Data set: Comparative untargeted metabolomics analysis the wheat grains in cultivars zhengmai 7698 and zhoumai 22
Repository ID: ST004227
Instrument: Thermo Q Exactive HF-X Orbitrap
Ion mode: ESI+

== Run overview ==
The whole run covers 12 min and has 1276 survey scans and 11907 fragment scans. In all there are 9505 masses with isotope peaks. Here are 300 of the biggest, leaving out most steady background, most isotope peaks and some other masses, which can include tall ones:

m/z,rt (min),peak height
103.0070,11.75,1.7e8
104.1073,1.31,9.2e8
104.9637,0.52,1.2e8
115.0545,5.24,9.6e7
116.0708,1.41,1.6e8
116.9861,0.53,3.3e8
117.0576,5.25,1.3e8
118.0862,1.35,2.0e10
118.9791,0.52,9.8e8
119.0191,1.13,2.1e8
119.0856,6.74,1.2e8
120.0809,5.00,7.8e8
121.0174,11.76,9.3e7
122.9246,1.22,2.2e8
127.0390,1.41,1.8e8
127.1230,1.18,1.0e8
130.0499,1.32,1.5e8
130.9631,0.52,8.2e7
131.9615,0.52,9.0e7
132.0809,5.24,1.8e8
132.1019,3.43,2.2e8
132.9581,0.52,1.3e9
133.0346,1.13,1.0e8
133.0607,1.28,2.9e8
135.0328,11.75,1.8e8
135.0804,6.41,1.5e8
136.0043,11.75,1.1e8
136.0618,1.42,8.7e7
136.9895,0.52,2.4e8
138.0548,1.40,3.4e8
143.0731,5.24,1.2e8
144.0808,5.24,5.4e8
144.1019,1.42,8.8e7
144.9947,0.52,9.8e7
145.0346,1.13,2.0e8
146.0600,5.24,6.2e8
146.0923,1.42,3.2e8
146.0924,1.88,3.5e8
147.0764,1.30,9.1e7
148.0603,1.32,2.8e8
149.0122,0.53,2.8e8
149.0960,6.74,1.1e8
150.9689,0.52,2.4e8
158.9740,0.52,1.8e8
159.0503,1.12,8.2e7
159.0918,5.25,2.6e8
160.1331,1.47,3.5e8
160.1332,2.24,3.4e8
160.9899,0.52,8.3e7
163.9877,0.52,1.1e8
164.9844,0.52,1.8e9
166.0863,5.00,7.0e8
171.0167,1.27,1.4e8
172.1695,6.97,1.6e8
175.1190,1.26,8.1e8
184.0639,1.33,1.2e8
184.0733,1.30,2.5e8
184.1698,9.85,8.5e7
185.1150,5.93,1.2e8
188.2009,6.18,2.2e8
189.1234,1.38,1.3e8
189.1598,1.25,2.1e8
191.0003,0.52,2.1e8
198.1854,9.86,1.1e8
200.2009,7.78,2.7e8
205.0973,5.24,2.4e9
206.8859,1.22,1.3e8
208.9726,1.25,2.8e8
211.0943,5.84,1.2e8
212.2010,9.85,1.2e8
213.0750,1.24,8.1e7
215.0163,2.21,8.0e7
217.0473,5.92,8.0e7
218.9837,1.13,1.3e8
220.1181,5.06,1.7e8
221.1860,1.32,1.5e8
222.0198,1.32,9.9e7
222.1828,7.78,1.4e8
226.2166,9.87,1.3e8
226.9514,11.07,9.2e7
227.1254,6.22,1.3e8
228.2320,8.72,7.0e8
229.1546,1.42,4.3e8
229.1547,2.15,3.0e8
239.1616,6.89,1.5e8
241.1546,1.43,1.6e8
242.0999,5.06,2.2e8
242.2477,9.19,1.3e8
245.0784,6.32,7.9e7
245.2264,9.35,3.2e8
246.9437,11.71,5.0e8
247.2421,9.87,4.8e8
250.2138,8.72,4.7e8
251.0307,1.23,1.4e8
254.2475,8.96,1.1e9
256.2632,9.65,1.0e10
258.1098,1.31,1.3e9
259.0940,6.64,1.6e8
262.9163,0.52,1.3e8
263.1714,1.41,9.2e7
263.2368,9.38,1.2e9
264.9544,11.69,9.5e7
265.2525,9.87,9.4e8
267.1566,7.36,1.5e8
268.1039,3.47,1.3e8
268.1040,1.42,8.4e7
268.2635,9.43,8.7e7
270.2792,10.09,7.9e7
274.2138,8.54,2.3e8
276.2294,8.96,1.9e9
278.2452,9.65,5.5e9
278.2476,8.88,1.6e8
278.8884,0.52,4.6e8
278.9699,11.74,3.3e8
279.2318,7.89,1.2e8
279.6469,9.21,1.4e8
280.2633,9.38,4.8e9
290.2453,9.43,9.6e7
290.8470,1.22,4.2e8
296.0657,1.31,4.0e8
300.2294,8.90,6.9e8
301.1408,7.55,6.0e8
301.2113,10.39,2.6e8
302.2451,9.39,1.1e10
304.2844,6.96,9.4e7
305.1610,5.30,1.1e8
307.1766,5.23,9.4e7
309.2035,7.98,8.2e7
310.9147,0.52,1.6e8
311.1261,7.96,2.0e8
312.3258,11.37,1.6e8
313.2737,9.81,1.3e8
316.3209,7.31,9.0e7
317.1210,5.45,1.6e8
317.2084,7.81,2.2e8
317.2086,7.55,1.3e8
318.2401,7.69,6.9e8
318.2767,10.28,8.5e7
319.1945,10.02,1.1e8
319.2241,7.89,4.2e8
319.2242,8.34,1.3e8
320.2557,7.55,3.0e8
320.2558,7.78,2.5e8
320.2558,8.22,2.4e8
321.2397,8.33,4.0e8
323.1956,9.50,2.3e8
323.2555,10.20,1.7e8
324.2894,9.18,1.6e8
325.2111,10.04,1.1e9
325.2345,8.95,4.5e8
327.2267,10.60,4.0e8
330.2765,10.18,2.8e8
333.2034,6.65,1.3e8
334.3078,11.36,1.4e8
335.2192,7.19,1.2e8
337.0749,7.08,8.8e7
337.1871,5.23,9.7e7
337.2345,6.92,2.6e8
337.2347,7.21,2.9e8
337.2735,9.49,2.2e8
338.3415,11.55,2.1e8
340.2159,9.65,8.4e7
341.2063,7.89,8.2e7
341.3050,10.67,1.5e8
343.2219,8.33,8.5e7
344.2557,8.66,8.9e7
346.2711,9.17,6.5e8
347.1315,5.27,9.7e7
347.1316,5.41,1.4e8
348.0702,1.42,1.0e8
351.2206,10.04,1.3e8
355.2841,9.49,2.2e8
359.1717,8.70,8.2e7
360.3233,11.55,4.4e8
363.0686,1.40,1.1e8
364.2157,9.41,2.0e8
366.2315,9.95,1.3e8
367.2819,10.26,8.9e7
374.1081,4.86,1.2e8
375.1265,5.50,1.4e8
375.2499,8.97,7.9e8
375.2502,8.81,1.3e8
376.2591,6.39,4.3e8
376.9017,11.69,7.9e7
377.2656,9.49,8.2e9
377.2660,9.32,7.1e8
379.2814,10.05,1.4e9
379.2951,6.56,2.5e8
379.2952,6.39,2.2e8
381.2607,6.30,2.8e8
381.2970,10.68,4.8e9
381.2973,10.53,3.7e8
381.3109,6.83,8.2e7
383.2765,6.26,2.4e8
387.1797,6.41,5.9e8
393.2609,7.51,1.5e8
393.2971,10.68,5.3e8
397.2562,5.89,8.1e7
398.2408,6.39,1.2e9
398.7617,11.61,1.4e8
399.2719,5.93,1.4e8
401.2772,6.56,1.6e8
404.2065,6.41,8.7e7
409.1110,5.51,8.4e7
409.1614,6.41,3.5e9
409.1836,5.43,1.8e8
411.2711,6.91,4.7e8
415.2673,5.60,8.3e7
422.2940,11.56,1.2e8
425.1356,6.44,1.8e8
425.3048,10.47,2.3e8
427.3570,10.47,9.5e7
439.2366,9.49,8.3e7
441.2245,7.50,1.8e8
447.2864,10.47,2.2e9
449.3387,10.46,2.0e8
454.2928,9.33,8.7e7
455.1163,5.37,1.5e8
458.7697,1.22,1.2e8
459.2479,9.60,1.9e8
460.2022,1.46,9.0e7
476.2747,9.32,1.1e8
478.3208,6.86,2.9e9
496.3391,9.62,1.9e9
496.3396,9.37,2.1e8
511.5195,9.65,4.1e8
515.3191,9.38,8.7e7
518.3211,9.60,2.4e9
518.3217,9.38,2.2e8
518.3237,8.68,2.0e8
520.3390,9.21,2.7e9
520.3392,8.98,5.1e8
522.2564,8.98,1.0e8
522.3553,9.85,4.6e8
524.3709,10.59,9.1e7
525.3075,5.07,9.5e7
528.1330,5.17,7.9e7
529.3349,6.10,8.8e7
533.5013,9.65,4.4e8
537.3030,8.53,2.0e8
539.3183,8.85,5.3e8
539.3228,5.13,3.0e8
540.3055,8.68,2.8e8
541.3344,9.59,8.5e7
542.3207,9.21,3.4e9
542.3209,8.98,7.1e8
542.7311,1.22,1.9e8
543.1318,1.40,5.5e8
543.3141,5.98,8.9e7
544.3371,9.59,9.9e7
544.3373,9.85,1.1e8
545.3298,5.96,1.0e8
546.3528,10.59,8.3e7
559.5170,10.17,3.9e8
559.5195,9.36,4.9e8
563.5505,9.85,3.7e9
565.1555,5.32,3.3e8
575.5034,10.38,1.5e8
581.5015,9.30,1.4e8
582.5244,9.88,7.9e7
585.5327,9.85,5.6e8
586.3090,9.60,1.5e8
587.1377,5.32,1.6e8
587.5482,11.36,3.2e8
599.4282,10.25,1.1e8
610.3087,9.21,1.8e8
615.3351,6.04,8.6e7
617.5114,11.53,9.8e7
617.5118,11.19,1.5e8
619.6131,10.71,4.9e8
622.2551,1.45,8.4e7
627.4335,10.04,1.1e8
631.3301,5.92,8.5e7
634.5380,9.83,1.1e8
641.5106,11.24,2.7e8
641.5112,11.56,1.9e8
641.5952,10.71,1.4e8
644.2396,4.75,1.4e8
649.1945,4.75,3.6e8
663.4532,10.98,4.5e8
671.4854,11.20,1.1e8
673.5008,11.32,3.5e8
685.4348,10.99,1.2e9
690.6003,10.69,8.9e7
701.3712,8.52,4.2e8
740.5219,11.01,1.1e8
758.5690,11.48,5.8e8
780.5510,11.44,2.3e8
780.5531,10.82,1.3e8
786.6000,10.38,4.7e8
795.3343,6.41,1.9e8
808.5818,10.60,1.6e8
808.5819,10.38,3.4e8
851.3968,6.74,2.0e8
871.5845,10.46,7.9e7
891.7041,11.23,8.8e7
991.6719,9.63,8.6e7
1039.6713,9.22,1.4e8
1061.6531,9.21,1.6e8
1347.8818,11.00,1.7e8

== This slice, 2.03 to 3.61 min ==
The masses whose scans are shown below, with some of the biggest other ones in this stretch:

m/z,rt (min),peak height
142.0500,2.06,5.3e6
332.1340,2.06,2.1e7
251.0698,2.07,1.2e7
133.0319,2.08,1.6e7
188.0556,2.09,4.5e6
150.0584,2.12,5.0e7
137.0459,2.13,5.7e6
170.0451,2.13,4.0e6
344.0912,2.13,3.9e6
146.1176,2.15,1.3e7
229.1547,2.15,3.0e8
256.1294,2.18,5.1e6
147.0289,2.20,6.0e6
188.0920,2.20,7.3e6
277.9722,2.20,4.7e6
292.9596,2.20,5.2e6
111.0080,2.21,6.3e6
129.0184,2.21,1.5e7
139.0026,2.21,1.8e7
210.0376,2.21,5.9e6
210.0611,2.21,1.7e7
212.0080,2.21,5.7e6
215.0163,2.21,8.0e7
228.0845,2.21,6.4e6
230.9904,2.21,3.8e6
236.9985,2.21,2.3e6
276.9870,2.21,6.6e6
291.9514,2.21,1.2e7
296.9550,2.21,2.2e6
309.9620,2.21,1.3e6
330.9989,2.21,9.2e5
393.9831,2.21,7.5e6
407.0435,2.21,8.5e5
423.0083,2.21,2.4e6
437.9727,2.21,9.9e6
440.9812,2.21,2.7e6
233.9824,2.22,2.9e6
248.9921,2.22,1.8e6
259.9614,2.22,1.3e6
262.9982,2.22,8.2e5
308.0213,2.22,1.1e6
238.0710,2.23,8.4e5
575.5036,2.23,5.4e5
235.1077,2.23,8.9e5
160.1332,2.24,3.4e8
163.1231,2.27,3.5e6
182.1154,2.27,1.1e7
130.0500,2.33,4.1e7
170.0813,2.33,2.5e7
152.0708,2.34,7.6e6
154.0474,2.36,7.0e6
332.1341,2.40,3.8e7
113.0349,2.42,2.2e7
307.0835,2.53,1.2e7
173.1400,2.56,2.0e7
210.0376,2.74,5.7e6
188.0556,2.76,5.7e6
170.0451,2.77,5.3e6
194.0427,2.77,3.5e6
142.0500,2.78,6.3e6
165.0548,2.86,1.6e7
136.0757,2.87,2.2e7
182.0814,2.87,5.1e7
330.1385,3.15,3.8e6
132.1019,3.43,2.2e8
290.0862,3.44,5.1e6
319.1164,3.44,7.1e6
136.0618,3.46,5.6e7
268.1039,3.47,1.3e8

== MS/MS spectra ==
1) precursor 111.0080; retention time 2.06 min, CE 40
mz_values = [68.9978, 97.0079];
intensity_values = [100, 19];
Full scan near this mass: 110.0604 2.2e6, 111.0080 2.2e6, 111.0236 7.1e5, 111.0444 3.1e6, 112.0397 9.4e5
Ion formula C5H3O3+; adduct and structure open. This ion alone may not settle the call. Confidence 0.91.
Fragment ions: 68.9978 C3HO2+ (C2H2O lost)

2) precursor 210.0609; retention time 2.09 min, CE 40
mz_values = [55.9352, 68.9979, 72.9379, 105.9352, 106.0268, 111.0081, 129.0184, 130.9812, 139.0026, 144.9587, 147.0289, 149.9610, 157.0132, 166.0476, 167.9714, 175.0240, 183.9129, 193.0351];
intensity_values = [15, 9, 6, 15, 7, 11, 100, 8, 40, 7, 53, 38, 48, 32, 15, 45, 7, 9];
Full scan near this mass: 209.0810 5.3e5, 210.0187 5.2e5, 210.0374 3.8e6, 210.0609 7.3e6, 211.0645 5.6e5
Tentatively Citric acid, O=C(O)CC(O)(CC(=O)O)C(=O)O or a related isomer (C6H8O7, [M+NH4]+). Confidence 0.63.
Possible structures for C6H8O7 [M+NH4]+ (probability): 0.26 Citric acid, O=C(O)CC(O)(CC(=O)O)C(=O)O; 0.74 not listed
Fragment ions: 68.9979 C3HO2+; 111.0081 C5H3O3+; 129.0184 C5H5O4+; 147.0289 C5H7O5+ (CH5NO2 lost); 157.0132 C6H5O5+ (2 H2O + NH3 lost); 175.0240 C6H7O6+ (H2O + NH3 lost); 193.0351 C6H9O7+ (NH3 lost)

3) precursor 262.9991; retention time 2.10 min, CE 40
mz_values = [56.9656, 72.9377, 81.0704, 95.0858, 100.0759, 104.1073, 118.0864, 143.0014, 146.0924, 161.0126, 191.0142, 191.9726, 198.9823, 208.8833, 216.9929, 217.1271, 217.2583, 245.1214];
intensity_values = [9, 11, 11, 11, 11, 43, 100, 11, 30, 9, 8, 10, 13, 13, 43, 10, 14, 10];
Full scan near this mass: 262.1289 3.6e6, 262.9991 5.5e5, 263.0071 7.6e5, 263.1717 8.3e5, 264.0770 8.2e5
Probably not a sample metabolite as such: iron adduct ion, FeC9H9N3O3+. Confidence 0.86. The spectrum may be mixed.

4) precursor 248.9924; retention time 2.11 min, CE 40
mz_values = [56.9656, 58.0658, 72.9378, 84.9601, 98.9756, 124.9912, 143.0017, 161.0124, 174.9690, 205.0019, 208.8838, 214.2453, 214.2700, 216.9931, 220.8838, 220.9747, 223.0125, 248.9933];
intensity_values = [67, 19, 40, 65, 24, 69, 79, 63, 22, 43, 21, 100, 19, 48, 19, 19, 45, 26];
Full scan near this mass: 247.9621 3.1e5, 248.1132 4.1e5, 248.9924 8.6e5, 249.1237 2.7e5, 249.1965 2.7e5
Unassigned. The spectrum may be mixed.

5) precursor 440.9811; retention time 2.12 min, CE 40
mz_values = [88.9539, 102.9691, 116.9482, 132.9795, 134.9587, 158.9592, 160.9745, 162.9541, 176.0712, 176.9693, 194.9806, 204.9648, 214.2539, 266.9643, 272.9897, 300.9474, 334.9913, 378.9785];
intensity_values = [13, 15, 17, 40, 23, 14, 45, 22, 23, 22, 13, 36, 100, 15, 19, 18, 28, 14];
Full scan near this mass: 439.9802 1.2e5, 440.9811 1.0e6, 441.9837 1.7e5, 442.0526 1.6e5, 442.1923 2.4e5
Likely inorganic or metal-containing ion. Confidence 0.65.

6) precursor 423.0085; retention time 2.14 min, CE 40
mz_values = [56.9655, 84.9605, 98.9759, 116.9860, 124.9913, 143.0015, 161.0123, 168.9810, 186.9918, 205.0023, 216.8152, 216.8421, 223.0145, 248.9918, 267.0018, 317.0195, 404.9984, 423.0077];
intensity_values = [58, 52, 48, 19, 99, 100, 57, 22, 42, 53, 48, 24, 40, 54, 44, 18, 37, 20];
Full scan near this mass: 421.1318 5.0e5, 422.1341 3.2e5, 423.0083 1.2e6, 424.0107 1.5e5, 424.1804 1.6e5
Probably not a sample metabolite as such: calcium adduct ion, CaC13H14NO11Na+. Confidence 0.69.

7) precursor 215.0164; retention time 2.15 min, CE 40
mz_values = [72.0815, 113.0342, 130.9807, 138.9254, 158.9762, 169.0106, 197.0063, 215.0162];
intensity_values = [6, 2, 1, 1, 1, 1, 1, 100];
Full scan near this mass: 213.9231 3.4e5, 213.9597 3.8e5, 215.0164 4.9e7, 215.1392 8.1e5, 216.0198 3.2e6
Appears at about the same time as scan 2, and together they fit one molecule, C6H8O7, as [M+NH4]+ there and [M+Na]+ here. The ion is then C6H8NaO7+.

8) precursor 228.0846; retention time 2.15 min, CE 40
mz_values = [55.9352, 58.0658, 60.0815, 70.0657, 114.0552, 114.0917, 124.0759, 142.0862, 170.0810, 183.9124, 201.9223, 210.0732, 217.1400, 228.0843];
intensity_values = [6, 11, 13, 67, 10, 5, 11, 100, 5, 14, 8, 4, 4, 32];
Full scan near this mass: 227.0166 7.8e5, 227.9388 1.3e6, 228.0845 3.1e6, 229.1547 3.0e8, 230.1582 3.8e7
Ion formula C8H15NNaO5+; adduct and structure open. This ion alone may not settle the call. Confidence 0.93.
Fragment ions: 58.0658 C3H8N+; 60.0815 C3H10N+; 70.0657 C4H8N+; 114.0552 C5H8NO2+; 114.0917 C6H12NO+; 124.0759 C7H10NO+; 142.0862 C7H12NO2+ (CH3NaO3 lost); 170.0810 C8H12NO3+; 228.0843 C8H15NNaO5+ precursor

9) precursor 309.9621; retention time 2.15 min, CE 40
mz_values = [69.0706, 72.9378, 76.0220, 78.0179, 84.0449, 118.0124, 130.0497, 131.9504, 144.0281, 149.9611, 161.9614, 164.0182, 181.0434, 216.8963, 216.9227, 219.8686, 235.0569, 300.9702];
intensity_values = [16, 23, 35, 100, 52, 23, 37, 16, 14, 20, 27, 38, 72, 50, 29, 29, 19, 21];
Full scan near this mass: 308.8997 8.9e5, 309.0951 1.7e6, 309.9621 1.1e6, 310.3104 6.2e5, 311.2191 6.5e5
By mass alone: 84.0449 C4H6NO+, 69.0706 C5H9+. Often a marker: 84.0449 (glutamate or glutamine fragment); isomers are possible. The spectrum may be mixed.

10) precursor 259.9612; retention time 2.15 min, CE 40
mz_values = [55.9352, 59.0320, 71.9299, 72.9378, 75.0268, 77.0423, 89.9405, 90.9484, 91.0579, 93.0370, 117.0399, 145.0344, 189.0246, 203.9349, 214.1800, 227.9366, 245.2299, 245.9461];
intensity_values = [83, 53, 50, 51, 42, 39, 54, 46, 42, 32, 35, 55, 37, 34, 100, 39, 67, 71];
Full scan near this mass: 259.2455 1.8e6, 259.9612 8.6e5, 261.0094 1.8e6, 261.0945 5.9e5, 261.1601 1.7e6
Probably not a sample metabolite as such: iron adduct ion, FeC4H11NO6Cl+. Confidence 0.89. The spectrum may be mixed.

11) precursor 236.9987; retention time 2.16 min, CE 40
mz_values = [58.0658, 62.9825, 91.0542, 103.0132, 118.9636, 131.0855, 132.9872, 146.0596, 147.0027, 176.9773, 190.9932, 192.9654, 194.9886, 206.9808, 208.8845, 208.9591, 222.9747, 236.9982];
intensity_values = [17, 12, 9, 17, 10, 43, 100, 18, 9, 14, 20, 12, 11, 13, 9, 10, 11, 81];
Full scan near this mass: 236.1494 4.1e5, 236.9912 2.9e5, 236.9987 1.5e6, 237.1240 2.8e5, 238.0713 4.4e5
Elutes with scan 2, and the two masses fit one molecule, C6H8O7, as [M+NH4]+ there and [M+2Na-H]+ here. From this scan alone: Likely inorganic or metal-containing ion. A better scan would help confirm this. Confidence 0.78.

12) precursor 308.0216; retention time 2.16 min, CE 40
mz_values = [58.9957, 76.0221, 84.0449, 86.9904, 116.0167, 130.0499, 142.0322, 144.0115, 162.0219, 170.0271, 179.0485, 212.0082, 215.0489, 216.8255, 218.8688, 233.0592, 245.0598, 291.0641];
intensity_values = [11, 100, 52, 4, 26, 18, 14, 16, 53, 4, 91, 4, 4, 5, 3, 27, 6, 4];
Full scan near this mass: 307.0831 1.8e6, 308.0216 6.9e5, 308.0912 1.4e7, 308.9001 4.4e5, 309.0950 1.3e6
By mass alone: 84.0449 C4H6NO+. Often a marker: 84.0449 (glutamate or glutamine fragment); isomers are possible. The spectrum may be mixed.

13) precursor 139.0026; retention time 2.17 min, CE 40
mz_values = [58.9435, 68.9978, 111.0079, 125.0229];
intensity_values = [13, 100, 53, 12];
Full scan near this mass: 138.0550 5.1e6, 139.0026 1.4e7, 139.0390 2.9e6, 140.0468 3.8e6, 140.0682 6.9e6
Ion formula C6H3O4+; adduct and structure open. Confidence 0.98.
Fragment ions: 68.9978 C3HO2+ (C3H2O2 lost); 111.0079 C5H3O3+ (CO lost)

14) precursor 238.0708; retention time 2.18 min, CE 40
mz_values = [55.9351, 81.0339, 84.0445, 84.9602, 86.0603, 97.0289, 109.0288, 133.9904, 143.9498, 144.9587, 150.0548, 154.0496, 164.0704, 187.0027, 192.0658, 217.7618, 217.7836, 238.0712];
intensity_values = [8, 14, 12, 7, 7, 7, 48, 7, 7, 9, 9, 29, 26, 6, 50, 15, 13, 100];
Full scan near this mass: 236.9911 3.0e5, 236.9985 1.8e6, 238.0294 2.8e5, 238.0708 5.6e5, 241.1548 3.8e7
Ion formula probably C11H12NO5+. Confidence 0.77. The spectrum may be mixed.
Fragment ions: 81.0339 C5H5O+; 84.0445 C4H6NO+; 86.0603 C4H8NO+; 97.0289 C5H5O2+; 109.0288 C6H5O2+; 150.0548 C8H8NO2+ (C3H4O3 lost); 154.0496 C7H8NO3+ (C4H4O2 lost); 164.0704 C9H10NO2+ (C2H2O3 lost); 192.0658 C10H10NO3+ (CH2O2 lost); 238.0712 C11H12NO5+ precursor

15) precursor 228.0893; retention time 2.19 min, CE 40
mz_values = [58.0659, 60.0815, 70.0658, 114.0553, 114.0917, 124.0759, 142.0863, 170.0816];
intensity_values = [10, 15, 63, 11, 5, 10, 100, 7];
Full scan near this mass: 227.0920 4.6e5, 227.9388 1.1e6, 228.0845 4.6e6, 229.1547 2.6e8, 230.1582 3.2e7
By mass alone: 124.0759 C7H10NO+, 114.0917 C6H12NO+, 70.0658 C4H8N+, 60.0815 C3H10N+, 58.0659 C3H8N+. Often a marker: 70.0658 (proline immonium); isomers are possible. Formula candidates: C7H18NO5S+, score 0.48; C9H15N3O2P+, score 0.09.

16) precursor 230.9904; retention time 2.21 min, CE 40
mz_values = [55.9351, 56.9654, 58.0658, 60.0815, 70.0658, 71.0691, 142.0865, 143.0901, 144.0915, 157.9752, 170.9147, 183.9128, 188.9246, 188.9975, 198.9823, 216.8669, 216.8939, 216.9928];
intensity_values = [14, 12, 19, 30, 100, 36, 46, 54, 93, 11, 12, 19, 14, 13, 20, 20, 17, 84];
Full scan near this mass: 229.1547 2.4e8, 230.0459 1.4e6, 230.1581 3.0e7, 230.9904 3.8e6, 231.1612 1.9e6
Elutes with scan 2, and together they fit one molecule, C6H8O7, as [M+NH4]+ there and [M+K]+ here. Going by this scan only: No annotation.

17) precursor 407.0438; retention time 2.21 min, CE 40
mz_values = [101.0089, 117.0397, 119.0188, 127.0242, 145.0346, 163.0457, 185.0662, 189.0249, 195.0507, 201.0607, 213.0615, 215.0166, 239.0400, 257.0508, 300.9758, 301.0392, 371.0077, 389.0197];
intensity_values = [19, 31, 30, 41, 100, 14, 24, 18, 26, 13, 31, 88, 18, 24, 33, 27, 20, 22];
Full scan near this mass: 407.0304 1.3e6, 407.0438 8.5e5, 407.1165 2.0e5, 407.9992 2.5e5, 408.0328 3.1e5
Elutes with scan 2, and the two masses fit one molecule, C6H8O7, as [M+NH4]+ there and [2M+Na]+ here. So this ion is probably C12H16NaO14+.

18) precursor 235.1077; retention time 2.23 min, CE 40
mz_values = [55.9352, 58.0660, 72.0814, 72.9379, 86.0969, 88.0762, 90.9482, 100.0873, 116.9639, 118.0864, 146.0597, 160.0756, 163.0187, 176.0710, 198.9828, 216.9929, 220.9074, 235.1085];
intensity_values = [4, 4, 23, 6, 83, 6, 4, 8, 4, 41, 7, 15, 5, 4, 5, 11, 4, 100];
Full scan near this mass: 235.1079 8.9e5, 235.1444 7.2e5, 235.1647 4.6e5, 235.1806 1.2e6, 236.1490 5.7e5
Ion formula probably C12H15N2O3+. The spectrum may be mixed.

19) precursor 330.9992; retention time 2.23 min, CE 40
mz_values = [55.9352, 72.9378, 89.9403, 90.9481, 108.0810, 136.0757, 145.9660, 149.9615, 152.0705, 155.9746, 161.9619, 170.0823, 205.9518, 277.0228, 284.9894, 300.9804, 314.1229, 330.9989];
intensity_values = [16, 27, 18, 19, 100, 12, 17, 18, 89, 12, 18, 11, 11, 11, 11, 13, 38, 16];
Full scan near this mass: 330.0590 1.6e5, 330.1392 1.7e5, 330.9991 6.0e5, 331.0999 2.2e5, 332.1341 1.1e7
Probably not a sample metabolite as such: iron adduct ion, FeC10H13NO8+. Confidence 0.59.

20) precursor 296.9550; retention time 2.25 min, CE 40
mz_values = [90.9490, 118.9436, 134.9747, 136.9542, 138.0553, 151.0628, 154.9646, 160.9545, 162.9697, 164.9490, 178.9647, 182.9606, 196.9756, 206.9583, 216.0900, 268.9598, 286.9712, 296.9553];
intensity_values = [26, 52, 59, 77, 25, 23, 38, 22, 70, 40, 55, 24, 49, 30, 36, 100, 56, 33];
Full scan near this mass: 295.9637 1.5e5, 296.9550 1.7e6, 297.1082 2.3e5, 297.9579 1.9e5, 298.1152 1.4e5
Likely inorganic or metal-containing ion. Confidence 0.80.

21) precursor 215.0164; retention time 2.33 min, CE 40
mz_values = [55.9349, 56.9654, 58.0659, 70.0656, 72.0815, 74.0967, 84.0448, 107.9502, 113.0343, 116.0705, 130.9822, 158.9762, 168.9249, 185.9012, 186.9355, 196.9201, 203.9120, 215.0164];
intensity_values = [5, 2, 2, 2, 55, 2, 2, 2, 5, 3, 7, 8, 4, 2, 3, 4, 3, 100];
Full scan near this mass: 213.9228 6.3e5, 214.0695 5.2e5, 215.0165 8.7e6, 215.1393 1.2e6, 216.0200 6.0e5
This mass peaks at the same time as that of scan 2, and together they fit one molecule, C6H8O7, as [M+NH4]+ there and [M+Na]+ here. So this ion is probably C6H8NaO7+.

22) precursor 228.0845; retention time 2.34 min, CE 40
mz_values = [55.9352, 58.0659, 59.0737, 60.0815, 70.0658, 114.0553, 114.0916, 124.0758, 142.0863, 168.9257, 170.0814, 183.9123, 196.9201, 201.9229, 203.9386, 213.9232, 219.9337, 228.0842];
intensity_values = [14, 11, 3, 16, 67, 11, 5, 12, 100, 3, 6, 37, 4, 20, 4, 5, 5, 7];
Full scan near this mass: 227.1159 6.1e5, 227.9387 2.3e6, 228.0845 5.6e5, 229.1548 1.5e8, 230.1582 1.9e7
By mass alone: 114.0553 C5H8NO2+, 70.0658 C4H8N+, 60.0815 C3H10N+, 58.0659 C3H8N+. Often a marker: 70.0658 (proline immonium); isomers are possible. The spectrum may be mixed.

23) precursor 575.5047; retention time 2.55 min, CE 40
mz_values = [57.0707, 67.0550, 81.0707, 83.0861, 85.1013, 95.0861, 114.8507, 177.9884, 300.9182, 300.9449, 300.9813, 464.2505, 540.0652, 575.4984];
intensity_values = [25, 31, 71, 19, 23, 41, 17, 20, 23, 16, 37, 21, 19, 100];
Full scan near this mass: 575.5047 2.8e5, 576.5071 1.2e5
By mass alone: 95.0861 C7H11+, 85.1013 C6H13+, 83.0861 C6H11+, 81.0707 C6H9+, 67.0550 C5H7+, 57.0707 C4H9+.

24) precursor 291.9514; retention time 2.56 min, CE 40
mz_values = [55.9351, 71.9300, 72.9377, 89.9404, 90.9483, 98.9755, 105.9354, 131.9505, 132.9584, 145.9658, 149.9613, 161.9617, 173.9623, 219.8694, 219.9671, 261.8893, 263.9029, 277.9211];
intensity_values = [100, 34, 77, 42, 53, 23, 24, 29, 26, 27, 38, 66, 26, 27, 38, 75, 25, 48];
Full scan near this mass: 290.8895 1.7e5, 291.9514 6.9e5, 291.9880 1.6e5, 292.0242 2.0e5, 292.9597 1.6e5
Likely inorganic or metal-containing ion. Confidence 0.80.

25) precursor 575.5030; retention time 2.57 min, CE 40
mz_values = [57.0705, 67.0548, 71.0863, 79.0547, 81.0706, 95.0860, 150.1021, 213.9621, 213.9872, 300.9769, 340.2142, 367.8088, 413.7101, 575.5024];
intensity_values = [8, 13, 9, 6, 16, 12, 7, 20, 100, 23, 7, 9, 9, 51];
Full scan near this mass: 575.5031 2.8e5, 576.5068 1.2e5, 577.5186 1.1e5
Ion formula probably C37H67O4+. A better scan would help confirm this. Much of the strong signal is not assigned to this ion.

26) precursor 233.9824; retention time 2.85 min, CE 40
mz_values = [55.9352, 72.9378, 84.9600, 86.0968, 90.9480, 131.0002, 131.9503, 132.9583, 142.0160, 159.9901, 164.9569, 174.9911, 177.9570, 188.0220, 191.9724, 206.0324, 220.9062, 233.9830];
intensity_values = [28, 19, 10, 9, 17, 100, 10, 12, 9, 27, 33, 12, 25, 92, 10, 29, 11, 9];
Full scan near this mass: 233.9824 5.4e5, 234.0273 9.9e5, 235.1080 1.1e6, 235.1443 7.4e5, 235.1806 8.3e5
Likely inorganic or metal-containing ion. Confidence 0.80. The spectrum may be mixed.

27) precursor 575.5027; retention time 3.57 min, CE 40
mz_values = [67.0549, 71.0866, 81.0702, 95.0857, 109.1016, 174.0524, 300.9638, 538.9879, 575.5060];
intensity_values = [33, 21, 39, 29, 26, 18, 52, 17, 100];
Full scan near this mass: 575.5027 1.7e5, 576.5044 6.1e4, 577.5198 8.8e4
Ion formula probably C37H67O4+. The call may need more than this one scan. Confidence 0.82.
Fragment ions: 67.0549 C5H7+; 71.0866 C5H11+; 81.0702 C6H9+; 95.0857 C7H11+; 109.1016 C8H13+; 575.5060 C37H67O4+ precursor

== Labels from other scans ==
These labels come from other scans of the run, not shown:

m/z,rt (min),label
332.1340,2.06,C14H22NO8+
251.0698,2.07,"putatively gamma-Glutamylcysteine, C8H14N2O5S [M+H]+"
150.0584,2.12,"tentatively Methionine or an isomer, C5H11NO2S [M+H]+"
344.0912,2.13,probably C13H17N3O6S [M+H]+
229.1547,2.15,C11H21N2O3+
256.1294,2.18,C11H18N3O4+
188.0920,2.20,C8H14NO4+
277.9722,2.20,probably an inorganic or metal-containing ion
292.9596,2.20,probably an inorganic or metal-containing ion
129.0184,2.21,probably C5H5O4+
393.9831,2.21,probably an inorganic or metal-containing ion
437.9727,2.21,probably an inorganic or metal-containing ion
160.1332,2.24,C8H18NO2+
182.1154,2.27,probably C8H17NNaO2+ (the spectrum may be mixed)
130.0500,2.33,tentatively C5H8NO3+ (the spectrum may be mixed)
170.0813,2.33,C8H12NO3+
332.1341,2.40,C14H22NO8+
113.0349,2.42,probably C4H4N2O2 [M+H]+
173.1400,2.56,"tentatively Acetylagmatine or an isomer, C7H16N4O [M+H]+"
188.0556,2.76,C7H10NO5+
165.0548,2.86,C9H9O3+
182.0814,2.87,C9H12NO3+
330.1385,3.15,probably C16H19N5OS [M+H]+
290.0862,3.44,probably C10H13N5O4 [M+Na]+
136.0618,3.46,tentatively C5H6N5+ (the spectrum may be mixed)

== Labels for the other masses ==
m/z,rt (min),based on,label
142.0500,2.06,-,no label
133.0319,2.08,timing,probably [M+H-NH3]+ of the molecule that gives 150.0584 (tentatively Methionine or an isomer)
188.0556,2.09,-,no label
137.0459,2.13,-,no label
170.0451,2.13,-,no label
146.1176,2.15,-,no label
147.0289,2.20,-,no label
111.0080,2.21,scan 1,probably C5H3O3+
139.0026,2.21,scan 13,C6H3O4+
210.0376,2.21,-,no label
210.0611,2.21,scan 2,"tentatively Citric acid or an isomer, C6H8O7 [M+NH4]+"
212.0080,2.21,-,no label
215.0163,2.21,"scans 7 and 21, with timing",probably [M+Na]+ of the molecule that gives 210.0611 (tentatively Citric acid or an isomer)
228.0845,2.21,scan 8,probably C8H15NNaO5+
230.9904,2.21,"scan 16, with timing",probably [M+K]+ of the molecule that gives 210.0611 (tentatively Citric acid or an isomer)
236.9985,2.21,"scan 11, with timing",probably [M+2Na-H]+ of the molecule that gives 210.0611 (tentatively Citric acid or an isomer)
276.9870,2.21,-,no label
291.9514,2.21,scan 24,probably an inorganic or metal-containing ion
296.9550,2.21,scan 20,probably an inorganic or metal-containing ion
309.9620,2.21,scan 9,no label
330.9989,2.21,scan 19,probably an iron adduct ion
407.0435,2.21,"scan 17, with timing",probably [2M+Na]+ of the molecule that gives 210.0611 (tentatively Citric acid or an isomer)
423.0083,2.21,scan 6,probably a calcium adduct ion
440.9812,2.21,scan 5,probably an inorganic or metal-containing ion
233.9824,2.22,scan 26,probably an inorganic or metal-containing ion
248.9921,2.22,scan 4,no label
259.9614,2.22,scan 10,probably an iron adduct ion
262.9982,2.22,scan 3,probably an iron adduct ion
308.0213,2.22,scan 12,no label
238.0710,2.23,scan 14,tentatively C11H12NO5+ (the spectrum may be mixed)
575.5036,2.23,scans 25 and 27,tentatively C37H67O4+ (the spectrum may be mixed)
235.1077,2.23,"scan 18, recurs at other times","tentatively C12H15N2O3+ (the spectrum may be mixed) (perhaps background, or a peak's tail)"
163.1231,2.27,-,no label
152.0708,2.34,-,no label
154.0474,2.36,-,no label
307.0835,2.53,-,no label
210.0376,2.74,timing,probably [M+Na]+ of the molecule that gives 188.0556 (C7H9NO5)
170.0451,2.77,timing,probably [M+H-H2O]+ of the molecule that gives 188.0556 (C7H9NO5)
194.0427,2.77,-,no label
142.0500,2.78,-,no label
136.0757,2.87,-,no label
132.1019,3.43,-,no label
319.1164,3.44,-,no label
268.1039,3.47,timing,probably [M+H]+ of the molecule that gives 290.0862 (C10H13N5O4)

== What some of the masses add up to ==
- At 2.12 min, 2 masses probably come from one molecule, tentatively Methionine or an isomer (C5H11NO2S): 150.0584 [M+H]+ and 133.0319 [M+H-NH3]+.
- At 2.21 min, 5 masses probably come from one molecule, tentatively Citric acid or an isomer (C6H8O7): 210.0611 [M+NH4]+, 215.0163 [M+Na]+, 230.9904 [M+K]+, 236.9985 [M+2Na-H]+ and 407.0435 [2M+Na]+.
- At 2.76 min, 3 masses probably come from one molecule, C7H9NO5: 188.0556 [M+H]+, 210.0376 [M+Na]+ and 170.0451 [M+H-H2O]+.
- At 3.44 min, 2 masses probably come from one molecule, C10H13N5O4: 290.0862 [M+Na]+ and 268.1039 [M+H]+.